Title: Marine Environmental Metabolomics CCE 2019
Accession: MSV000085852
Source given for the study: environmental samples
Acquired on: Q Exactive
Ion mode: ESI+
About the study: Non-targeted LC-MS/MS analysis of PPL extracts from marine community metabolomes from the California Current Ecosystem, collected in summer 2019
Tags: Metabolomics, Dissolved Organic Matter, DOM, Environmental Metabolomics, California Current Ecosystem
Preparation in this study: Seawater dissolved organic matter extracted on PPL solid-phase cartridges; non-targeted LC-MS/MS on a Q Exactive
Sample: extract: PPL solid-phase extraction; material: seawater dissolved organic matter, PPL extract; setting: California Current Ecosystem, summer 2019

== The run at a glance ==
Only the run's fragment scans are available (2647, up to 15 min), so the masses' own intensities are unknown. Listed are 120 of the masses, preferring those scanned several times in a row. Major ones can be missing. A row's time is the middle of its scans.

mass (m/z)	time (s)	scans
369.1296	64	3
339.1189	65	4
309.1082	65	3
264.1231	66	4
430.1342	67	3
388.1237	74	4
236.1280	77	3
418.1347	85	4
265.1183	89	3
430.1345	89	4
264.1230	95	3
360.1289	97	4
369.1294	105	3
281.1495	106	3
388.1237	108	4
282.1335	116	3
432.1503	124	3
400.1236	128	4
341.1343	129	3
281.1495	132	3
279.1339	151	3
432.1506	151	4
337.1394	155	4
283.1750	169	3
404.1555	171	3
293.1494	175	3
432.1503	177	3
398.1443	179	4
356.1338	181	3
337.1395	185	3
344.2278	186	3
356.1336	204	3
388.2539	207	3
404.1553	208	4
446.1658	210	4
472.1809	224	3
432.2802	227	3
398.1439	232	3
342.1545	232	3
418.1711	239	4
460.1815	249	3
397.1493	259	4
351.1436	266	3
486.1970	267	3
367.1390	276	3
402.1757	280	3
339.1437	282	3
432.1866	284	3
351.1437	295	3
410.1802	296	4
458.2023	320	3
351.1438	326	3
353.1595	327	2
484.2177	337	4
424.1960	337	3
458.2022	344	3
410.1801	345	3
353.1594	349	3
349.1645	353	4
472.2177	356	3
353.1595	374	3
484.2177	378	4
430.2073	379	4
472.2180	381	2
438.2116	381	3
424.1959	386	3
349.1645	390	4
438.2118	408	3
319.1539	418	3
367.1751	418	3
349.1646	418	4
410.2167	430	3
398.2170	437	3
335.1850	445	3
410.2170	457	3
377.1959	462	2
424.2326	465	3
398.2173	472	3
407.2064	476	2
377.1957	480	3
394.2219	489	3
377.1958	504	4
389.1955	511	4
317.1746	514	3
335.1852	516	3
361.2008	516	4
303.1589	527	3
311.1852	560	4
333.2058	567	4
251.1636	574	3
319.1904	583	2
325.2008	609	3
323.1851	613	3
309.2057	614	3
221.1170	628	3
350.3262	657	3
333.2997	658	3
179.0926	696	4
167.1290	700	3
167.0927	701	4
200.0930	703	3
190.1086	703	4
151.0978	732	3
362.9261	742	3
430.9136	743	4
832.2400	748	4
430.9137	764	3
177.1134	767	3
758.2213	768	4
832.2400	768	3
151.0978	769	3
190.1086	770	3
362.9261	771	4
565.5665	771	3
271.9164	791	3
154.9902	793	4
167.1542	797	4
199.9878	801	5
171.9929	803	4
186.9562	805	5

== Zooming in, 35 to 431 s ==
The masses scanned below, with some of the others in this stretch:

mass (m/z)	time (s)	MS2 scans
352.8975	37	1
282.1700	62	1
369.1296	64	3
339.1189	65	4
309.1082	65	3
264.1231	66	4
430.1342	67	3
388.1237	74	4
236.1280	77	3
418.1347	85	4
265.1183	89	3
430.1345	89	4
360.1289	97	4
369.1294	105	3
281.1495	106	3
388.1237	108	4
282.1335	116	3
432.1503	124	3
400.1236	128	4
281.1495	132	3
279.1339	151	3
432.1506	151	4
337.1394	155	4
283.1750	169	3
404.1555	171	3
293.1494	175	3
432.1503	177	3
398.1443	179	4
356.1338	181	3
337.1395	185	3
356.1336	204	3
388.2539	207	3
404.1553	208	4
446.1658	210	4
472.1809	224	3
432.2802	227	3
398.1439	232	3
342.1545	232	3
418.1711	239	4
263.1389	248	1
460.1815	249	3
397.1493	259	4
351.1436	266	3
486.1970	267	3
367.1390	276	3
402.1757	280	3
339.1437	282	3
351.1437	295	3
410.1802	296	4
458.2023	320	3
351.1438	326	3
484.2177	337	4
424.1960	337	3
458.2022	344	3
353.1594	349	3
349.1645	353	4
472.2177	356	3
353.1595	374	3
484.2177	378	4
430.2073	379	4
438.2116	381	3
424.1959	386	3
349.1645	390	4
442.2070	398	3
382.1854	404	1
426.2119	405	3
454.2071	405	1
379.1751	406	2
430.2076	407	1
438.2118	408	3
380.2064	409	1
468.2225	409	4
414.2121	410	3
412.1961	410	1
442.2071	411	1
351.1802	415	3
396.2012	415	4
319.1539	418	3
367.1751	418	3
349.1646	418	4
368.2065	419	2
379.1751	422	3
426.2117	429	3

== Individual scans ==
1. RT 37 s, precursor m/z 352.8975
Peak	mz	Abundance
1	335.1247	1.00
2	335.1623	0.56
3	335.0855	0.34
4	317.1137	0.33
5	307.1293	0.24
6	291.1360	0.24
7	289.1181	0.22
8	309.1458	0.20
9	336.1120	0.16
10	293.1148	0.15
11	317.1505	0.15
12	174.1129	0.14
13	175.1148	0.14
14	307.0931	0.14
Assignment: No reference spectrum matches. Formula: undetermined.

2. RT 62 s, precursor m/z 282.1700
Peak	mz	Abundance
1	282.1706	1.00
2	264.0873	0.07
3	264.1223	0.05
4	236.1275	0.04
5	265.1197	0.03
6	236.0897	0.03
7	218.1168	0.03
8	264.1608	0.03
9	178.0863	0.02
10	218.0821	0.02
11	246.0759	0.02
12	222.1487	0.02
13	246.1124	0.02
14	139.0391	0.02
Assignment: Likely formula C15H23NO4 ([M+H]+, ion C15H24NO4+).

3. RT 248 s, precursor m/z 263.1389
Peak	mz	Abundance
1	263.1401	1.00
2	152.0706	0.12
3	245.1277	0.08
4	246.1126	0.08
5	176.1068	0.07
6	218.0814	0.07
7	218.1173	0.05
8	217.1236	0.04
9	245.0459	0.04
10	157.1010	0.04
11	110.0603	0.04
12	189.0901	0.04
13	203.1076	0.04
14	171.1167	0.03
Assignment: Ion formula probably C14H19N2O3+.
Peak assignments:
- 263.1401 C14H19N2O3+ precursor
- 246.1126 C14H16NO3+
- 218.1173 C13H16NO2+
- 218.0814 C12H12NO3+
- 203.1076 C13H15O2+
- 176.1068 C11H14NO+
- 171.1167 C13H15+
- 157.1010 C12H13+
- 152.0706 C8H10NO2+
- 110.0603 C6H8NO+

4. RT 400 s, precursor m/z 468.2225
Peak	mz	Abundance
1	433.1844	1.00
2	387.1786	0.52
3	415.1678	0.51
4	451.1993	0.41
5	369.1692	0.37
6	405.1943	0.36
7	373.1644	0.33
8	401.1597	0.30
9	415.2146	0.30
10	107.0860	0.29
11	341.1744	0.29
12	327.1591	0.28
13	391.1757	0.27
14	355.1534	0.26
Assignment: Likely formula C23H30O9 ([M+NH4]+, ion C23H34NO9+).

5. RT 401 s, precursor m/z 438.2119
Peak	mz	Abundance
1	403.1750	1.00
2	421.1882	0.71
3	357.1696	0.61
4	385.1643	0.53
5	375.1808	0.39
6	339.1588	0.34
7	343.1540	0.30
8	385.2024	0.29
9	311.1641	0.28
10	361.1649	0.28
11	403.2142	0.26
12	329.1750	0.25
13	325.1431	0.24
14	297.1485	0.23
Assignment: Likely formula C22H28O8 ([M+NH4]+, ion C22H32NO8+).
Peak assignments:
- 421.1882 C22H29O8+
- 375.1808 C21H27O6+
- 361.1649 C20H25O6+
- 343.1540 C20H23O5+
- 329.1750 C20H25O4+
- 297.1485 C19H21O3+

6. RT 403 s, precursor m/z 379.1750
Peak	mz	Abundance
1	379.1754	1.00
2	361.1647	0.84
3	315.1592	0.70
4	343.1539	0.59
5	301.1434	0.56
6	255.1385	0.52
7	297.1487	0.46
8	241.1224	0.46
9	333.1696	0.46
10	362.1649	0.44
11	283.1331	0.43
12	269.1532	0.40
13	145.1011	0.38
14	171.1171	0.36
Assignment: Likely formula C20H26O7 ([M+H]+, ion C20H27O7+).
Peak assignments:
- 379.1754 C20H27O7+ precursor
- 361.1647 C20H25O6+
- 333.1696 C19H25O5+
- 315.1592 C19H23O4+
- 301.1434 C18H21O4+
- 297.1487 C19H21O3+
- 283.1331 C18H19O3+
- 255.1385 C17H19O2+
- 241.1224 C16H17O2+
- 171.1171 C13H15+

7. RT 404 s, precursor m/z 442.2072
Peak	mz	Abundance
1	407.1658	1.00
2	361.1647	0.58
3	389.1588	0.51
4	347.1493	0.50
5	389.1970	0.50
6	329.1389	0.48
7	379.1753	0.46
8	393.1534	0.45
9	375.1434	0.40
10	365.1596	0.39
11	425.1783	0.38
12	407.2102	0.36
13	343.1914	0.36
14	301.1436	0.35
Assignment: Likely formula C21H28O9 ([M+NH4]+, ion C21H32NO9+).
Peak assignments:
- 379.1753 C20H27O7+
- 365.1596 C19H25O7+
- 361.1647 C20H25O6+
- 347.1493 C19H23O6+
- 329.1389 C19H21O5+
- 301.1436 C18H21O4+

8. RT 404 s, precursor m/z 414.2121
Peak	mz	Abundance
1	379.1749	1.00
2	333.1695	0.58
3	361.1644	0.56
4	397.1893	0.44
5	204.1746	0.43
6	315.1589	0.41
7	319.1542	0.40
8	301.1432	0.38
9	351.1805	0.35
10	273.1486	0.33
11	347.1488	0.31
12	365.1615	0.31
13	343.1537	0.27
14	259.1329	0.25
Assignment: The ion is C20H32NO8+.

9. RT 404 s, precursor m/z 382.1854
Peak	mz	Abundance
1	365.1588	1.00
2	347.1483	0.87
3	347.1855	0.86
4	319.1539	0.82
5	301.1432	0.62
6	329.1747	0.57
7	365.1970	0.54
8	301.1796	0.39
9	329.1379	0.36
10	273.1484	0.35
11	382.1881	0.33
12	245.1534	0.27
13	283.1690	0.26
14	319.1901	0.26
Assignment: Likely formula C19H24O7 ([M+NH4]+, ion C19H28NO7+).

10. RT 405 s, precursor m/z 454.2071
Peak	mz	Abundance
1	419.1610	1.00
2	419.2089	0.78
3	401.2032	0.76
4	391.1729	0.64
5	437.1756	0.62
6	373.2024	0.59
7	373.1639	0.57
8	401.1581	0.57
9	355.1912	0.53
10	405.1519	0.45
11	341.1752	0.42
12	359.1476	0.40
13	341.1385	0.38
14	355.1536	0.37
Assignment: The ion is C22H32NO9+. This scan alone may not settle the call.

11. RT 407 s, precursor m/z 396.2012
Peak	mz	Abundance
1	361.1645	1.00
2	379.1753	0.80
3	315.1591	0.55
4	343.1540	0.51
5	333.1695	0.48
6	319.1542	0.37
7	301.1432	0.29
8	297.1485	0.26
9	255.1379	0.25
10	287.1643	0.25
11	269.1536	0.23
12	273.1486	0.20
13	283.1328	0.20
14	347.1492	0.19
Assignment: Likely formula C20H26O7 ([M+NH4]+, ion C20H30NO7+).
Peak assignments:
- 379.1753 C20H27O7+
- 347.1492 C19H23O6+
- 319.1542 C18H23O5+
- 315.1591 C19H23O4+
- 297.1485 C19H21O3+
- 287.1643 C18H23O3+
- 283.1328 C18H19O3+
- 273.1486 C17H21O3+
- 269.1536 C18H21O2+
- 255.1379 C17H19O2+

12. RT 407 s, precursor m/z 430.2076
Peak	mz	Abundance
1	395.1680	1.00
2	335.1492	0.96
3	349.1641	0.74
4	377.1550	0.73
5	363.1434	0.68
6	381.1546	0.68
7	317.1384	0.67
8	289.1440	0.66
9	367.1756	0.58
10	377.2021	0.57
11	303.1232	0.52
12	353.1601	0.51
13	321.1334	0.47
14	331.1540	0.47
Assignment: Likely formula C20H28O9 ([M+NH4]+, ion C20H32NO9+).
Peak assignments:
- 381.1546 C19H25O8+
- 367.1756 C19H27O7+
- 353.1601 C18H25O7+
- 335.1492 C18H23O6+
- 331.1540 C19H23O5+
- 321.1334 C17H21O6+
- 317.1384 C18H21O5+
- 303.1232 C17H19O5+
- 289.1440 C17H21O4+

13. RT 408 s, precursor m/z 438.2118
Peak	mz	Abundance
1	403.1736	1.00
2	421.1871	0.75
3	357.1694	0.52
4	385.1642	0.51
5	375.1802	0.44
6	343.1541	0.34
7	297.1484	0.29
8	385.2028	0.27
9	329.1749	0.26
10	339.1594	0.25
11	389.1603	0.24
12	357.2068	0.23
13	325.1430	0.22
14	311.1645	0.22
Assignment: Likely formula C22H28O8 ([M+NH4]+, ion C22H32NO8+).
Peak assignments:
- 421.1871 C22H29O8+
- 389.1603 C21H25O7+
- 375.1802 C21H27O6+
- 343.1541 C20H23O5+
- 339.1594 C21H23O4+
- 329.1749 C20H25O4+
- 311.1645 C20H23O3+

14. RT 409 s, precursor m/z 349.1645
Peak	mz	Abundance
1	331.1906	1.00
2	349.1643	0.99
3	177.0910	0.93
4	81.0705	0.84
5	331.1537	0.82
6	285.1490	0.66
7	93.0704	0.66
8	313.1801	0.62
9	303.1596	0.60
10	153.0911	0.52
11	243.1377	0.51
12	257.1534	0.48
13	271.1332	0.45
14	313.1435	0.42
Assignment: The ion is C19H25O6+.
Structure candidates for C19H24O6 [M+H]+, most likely first:
- 8% Abyssomicin I, CC1CCC(=O)C2=C3OC4(C)C(C)CC3(OC2=O)C(C=CC1O)C4O
- 5% Abybetaomicin H, CC1CC(C)C(=O)C2=C3OC4C(C)CC3(OC2=O)C(CCC1=O)C4O
- 87% not listed
Peak assignments:
- 349.1643 C19H25O6+ precursor
- 313.1435 C19H21O4+
- 303.1596 C18H23O4+
- 285.1490 C18H21O3+
- 271.1332 C17H19O3+
- 257.1534 C17H21O2+
- 243.1377 C16H19O2+
- 177.0910 C11H13O2+
- 153.0911 C9H13O2+
- 93.0704 C7H9+
- 81.0705 C6H9+

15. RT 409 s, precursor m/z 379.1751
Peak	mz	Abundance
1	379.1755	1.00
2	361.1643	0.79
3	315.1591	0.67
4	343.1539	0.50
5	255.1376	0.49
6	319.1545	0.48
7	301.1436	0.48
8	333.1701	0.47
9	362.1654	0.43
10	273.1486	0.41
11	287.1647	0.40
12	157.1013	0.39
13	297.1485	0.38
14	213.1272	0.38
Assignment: Likely formula C20H26O7 ([M+H]+, ion C20H27O7+).
Peak assignments:
- 379.1755 C20H27O7+ precursor
- 333.1701 C19H25O5+
- 319.1545 C18H23O5+
- 315.1591 C19H23O4+
- 301.1436 C18H21O4+
- 297.1485 C19H21O3+
- 287.1647 C18H23O3+
- 273.1486 C17H21O3+
- 213.1272 C15H17O+
- 157.1013 C12H13+

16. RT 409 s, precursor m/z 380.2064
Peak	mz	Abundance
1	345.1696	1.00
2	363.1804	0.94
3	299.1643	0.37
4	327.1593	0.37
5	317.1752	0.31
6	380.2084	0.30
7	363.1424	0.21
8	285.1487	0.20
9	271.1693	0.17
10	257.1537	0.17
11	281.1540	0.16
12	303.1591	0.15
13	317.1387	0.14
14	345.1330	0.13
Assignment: Likely formula C20H26O6 ([M+NH4]+, ion C20H30NO6+).
Peak assignments:
- 380.2084 C20H30NO6+ precursor
- 363.1804 C20H27O6+
- 327.1593 C20H23O4+
- 317.1752 C19H25O4+
- 317.1387 C18H21O5+
- 303.1591 C18H23O4+
- 299.1643 C19H23O3+
- 285.1487 C18H21O3+
- 281.1540 C19H21O2+
- 271.1693 C18H23O2+
- 257.1537 C17H21O2+

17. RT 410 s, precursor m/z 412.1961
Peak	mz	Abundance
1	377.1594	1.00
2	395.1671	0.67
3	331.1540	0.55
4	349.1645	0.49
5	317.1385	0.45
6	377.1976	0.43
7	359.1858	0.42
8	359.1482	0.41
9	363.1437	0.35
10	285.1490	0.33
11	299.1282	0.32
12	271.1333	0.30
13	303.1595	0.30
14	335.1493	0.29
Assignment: Likely formula C20H26O8 ([M+NH4]+, ion C20H30NO8+).
Peak assignments:
- 335.1493 C18H23O6+
- 331.1540 C19H23O5+
- 317.1385 C18H21O5+
- 303.1595 C18H23O4+
- 299.1282 C18H19O4+
- 285.1490 C18H21O3+
- 271.1333 C17H19O3+

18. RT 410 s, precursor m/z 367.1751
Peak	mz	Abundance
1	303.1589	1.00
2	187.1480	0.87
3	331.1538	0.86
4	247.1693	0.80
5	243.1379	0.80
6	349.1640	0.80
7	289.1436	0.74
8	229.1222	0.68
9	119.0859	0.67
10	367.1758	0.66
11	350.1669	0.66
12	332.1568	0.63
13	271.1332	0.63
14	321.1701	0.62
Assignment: Likely formula C19H26O7 ([M+H]+, ion C19H27O7+).
Peak assignments:
- 367.1758 C19H27O7+ precursor
- 321.1701 C18H25O5+
- 289.1436 C17H21O4+
- 271.1332 C17H19O3+
- 247.1693 C16H23O2+
- 243.1379 C16H19O2+
- 229.1222 C15H17O2+
- 187.1480 C14H19+
- 119.0859 C9H11+

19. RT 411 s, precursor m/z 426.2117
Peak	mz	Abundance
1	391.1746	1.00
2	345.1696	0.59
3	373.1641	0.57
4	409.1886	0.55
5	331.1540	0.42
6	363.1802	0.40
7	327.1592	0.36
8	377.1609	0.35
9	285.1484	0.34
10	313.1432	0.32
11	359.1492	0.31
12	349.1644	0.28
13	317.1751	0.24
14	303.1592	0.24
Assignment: Likely formula C21H28O8 ([M+NH4]+, ion C21H32NO8+).
Peak assignments:
- 377.1609 C20H25O7+
- 363.1802 C20H27O6+
- 359.1492 C20H23O6+
- 345.1696 C20H25O5+
- 331.1540 C19H23O5+
- 327.1592 C20H23O4+
- 317.1751 C19H25O4+
- 303.1592 C18H23O4+
- 285.1484 C18H21O3+

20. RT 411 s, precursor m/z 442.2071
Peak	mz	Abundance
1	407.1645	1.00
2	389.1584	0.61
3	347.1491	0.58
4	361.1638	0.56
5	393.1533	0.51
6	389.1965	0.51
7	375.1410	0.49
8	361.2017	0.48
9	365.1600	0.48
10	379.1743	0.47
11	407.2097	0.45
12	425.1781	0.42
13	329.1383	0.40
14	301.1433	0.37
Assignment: The ion is C21H32NO9+. This scan alone may not settle the call.

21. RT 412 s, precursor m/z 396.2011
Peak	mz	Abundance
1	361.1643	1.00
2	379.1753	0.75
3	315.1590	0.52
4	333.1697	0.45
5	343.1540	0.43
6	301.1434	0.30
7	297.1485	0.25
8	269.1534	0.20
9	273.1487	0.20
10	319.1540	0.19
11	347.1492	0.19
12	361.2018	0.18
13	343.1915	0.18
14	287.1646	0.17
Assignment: Likely formula C20H26O7 ([M+NH4]+, ion C20H30NO7+).
Peak assignments:
- 379.1753 C20H27O7+
- 347.1492 C19H23O6+
- 343.1540 C20H23O5+
- 333.1697 C19H25O5+
- 319.1540 C18H23O5+
- 301.1434 C18H21O4+
- 297.1485 C19H21O3+
- 287.1646 C18H23O3+
- 273.1487 C17H21O3+

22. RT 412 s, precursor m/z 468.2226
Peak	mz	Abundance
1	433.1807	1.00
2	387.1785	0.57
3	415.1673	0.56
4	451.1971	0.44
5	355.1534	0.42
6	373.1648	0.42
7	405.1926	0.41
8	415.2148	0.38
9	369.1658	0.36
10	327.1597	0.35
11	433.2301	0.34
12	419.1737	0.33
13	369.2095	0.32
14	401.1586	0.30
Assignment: Likely formula C23H30O9 ([M+NH4]+, ion C23H34NO9+).
Peak assignments:
- 451.1971 C23H31O9+
- 405.1926 C22H29O7+
- 373.1648 C21H25O6+
- 327.1597 C20H23O4+

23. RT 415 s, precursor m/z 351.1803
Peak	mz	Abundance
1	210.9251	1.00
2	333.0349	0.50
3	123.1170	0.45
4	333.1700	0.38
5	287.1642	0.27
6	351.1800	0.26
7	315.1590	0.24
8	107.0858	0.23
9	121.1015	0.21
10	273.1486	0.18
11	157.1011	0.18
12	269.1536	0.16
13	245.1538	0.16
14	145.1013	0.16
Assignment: Likely formula C19H26O6 ([M+H]+, ion C19H27O6+).
Peak assignments:
- 351.1800 C19H27O6+ precursor
- 333.1700 C19H25O5+
- 287.1642 C18H23O3+
- 273.1486 C17H21O3+
- 269.1536 C18H21O2+
- 245.1538 C16H21O2+
- 157.1011 C12H13+
- 123.1170 C9H15+
- 121.1015 C9H13+
- 107.0858 C8H11+

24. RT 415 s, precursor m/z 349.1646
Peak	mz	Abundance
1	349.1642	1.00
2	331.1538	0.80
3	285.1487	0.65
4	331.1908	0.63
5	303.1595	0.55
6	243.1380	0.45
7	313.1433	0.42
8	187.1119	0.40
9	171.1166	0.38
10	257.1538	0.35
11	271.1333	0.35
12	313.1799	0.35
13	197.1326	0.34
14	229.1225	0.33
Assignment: Appears at about the same time as scan 18, and the two masses fit one molecule, C19H26O7, as [M+H]+ there and [M+H-H2O]+ here. The ion is then C19H25O6+.
Peak assignments:
- 349.1642 C19H25O6+ precursor
- 303.1595 C18H23O4+
- 285.1487 C18H21O3+
- 271.1333 C17H19O3+
- 257.1538 C17H21O2+
- 243.1380 C16H19O2+
- 229.1225 C15H17O2+
- 197.1326 C15H17+
- 187.1119 C13H15O+
- 171.1166 C13H15+

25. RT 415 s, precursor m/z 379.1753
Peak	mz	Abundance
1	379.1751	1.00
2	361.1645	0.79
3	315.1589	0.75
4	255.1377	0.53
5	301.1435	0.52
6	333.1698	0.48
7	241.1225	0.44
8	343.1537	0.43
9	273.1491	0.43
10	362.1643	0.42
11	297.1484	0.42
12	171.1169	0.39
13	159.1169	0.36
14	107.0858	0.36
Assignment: Likely formula C20H26O7 ([M+H]+, ion C20H27O7+).
Peak assignments:
- 379.1751 C20H27O7+ precursor
- 333.1698 C19H25O5+
- 301.1435 C18H21O4+
- 273.1491 C17H21O3+
- 255.1377 C17H19O2+
- 241.1225 C16H17O2+
- 171.1169 C13H15+
- 159.1169 C12H15+
- 107.0858 C8H11+

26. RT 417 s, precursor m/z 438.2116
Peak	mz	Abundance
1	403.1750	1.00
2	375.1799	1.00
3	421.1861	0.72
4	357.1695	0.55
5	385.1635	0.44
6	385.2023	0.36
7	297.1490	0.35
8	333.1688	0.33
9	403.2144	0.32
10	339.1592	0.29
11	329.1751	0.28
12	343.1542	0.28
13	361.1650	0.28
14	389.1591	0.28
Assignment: Likely formula C22H28O8 ([M+NH4]+, ion C22H32NO8+).
Peak assignments:
- 421.1861 C22H29O8+
- 361.1650 C20H25O6+
- 343.1542 C20H23O5+
- 339.1592 C21H23O4+
- 329.1751 C20H25O4+
- 297.1490 C19H21O3+

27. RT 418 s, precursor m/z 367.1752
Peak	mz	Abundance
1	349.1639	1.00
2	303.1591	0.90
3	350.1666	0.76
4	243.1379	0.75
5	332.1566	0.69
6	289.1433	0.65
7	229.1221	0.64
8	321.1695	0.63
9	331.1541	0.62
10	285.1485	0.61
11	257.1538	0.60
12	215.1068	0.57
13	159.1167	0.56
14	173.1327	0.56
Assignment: Likely formula C19H26O7 ([M+H]+, ion C19H27O7+).
Peak assignments:
- 331.1541 C19H23O5+
- 303.1591 C18H23O4+
- 289.1433 C17H21O4+
- 285.1485 C18H21O3+
- 257.1538 C17H21O2+
- 243.1379 C16H19O2+
- 229.1221 C15H17O2+
- 215.1068 C14H15O2+
- 173.1327 C13H17+
- 159.1167 C12H15+

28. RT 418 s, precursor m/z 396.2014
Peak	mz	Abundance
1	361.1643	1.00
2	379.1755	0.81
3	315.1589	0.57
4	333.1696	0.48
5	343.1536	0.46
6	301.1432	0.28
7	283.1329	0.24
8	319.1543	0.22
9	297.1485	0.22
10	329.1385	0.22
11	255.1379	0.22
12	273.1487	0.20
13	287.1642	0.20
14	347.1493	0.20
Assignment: Likely formula C20H26O7 ([M+NH4]+, ion C20H30NO7+).
Peak assignments:
- 379.1755 C20H27O7+
- 347.1493 C19H23O6+
- 329.1385 C19H21O5+
- 319.1543 C18H23O5+
- 297.1485 C19H21O3+
- 287.1642 C18H23O3+
- 283.1329 C18H19O3+
- 273.1487 C17H21O3+
- 255.1379 C17H19O2+

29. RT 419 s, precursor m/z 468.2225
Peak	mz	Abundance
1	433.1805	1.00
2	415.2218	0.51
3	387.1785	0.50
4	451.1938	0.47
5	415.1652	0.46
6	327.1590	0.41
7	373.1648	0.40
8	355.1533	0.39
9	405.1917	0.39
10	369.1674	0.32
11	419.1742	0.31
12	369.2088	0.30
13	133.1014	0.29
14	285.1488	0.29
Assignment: The ion is C23H34NO9+.

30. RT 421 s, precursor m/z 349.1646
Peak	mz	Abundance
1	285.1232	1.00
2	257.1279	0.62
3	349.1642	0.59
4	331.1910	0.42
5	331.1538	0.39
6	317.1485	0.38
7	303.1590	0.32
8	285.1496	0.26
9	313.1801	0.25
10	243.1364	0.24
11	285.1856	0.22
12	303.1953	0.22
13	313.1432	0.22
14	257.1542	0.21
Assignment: Elutes with scan 18, and the two masses fit one molecule, C19H26O7, as [M+H]+ there and [M+H-H2O]+ here. The ion is then C19H25O6+.

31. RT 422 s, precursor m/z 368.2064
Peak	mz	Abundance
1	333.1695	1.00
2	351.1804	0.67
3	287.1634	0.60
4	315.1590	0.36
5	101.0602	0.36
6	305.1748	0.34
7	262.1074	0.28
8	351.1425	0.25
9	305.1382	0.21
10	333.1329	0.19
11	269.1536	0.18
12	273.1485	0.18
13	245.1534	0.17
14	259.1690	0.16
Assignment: Likely formula C19H26O6 ([M+NH4]+, ion C19H30NO6+).

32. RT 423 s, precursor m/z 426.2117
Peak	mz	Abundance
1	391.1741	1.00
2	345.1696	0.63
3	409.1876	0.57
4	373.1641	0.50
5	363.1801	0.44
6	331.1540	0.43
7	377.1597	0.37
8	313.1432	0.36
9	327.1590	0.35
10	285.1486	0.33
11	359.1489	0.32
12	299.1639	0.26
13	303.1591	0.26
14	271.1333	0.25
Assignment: Likely formula C21H28O8 ([M+NH4]+, ion C21H32NO8+).

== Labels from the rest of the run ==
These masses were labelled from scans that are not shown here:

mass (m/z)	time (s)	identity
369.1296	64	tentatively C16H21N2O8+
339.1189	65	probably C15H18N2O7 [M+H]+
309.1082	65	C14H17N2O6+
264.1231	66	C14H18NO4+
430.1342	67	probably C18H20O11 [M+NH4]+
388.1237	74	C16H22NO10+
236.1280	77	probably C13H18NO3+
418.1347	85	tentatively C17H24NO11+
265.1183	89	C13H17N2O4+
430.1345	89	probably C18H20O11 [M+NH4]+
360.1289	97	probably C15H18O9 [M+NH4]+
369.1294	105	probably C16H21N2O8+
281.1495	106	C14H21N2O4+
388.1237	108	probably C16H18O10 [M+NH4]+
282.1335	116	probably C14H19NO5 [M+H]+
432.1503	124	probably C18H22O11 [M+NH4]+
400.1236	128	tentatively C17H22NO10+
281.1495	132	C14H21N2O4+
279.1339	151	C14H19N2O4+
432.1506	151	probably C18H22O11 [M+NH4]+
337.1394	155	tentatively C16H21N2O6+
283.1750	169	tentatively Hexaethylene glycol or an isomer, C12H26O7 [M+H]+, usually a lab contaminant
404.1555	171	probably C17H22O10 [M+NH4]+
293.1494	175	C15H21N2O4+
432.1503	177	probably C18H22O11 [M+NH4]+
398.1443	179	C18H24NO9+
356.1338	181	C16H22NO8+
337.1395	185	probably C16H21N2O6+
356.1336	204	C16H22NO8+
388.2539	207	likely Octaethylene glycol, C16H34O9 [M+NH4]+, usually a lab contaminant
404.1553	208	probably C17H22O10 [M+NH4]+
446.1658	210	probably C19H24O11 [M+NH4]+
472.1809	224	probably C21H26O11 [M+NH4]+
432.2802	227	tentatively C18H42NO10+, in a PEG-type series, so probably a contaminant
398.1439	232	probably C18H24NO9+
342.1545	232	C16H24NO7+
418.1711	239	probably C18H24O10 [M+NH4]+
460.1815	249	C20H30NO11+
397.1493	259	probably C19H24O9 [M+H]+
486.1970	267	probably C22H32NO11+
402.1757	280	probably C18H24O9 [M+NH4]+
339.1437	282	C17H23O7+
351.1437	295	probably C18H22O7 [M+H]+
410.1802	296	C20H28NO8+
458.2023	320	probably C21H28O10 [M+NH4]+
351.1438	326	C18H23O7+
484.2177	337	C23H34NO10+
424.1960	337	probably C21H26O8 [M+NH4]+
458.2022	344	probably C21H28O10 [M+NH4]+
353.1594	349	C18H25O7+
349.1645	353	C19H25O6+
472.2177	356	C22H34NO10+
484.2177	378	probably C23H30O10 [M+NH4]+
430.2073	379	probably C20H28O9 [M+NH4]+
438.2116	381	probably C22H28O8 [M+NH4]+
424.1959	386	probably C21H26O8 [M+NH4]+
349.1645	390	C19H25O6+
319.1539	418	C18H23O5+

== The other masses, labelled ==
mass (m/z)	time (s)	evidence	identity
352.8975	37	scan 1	no label
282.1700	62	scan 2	probably C15H23NO4 [M+H]+
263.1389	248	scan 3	tentatively C14H19N2O3+
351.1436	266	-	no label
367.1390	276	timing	probably [M+H-H2O]+ of the molecule that gives 402.1757 (C18H24O9)
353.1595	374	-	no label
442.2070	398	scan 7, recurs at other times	probably C21H28O9 [M+NH4]+ (perhaps background, or a peak's tail)
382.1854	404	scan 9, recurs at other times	probably C19H24O7 [M+NH4]+ (perhaps background, or a peak's tail)
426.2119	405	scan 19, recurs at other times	probably C21H28O8 [M+NH4]+ (perhaps background, or a peak's tail)
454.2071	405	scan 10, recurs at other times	probably C22H32NO9+ (perhaps background, or a peak's tail)
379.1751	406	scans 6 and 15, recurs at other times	probably C20H26O7 [M+H]+ (perhaps background, or a peak's tail)
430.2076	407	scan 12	probably C20H28O9 [M+NH4]+
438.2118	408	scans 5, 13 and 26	probably C22H28O8 [M+NH4]+
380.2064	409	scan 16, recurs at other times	probably C20H26O6 [M+NH4]+ (perhaps background, or a peak's tail)
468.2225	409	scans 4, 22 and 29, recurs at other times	probably C23H30O9 [M+NH4]+ (perhaps background, or a peak's tail)
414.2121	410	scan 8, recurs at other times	probably C20H32NO8+ (perhaps background, or a peak's tail)
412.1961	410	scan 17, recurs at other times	probably C20H26O8 [M+NH4]+ (perhaps background, or a peak's tail)
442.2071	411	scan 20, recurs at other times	probably C21H32NO9+ (perhaps background, or a peak's tail)
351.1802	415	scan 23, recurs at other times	probably C19H26O6 [M+H]+ (perhaps background, or a peak's tail)
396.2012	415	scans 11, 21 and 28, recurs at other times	probably C20H26O7 [M+NH4]+ (perhaps background, or a peak's tail)
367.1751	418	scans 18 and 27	probably C19H26O7 [M+H]+
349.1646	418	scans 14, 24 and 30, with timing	probably [M+H-H2O]+ of the molecule that gives 367.1751 (C19H26O7)
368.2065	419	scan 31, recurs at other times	probably C19H26O6 [M+NH4]+ (perhaps background, or a peak's tail)
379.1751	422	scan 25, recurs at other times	probably C20H26O7 [M+H]+ (perhaps background, or a peak's tail)
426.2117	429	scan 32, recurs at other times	probably C21H28O8 [M+NH4]+ (perhaps background, or a peak's tail)

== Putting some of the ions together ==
- At 280 s, 2 masses probably come from one molecule, C18H24O9: 402.1757 [M+NH4]+ and 367.1390 [M+H-H2O]+.
- At 418 s, 2 masses probably come from one molecule, C19H26O7: 367.1751 [M+H]+ and 349.1646 [M+H-H2O]+.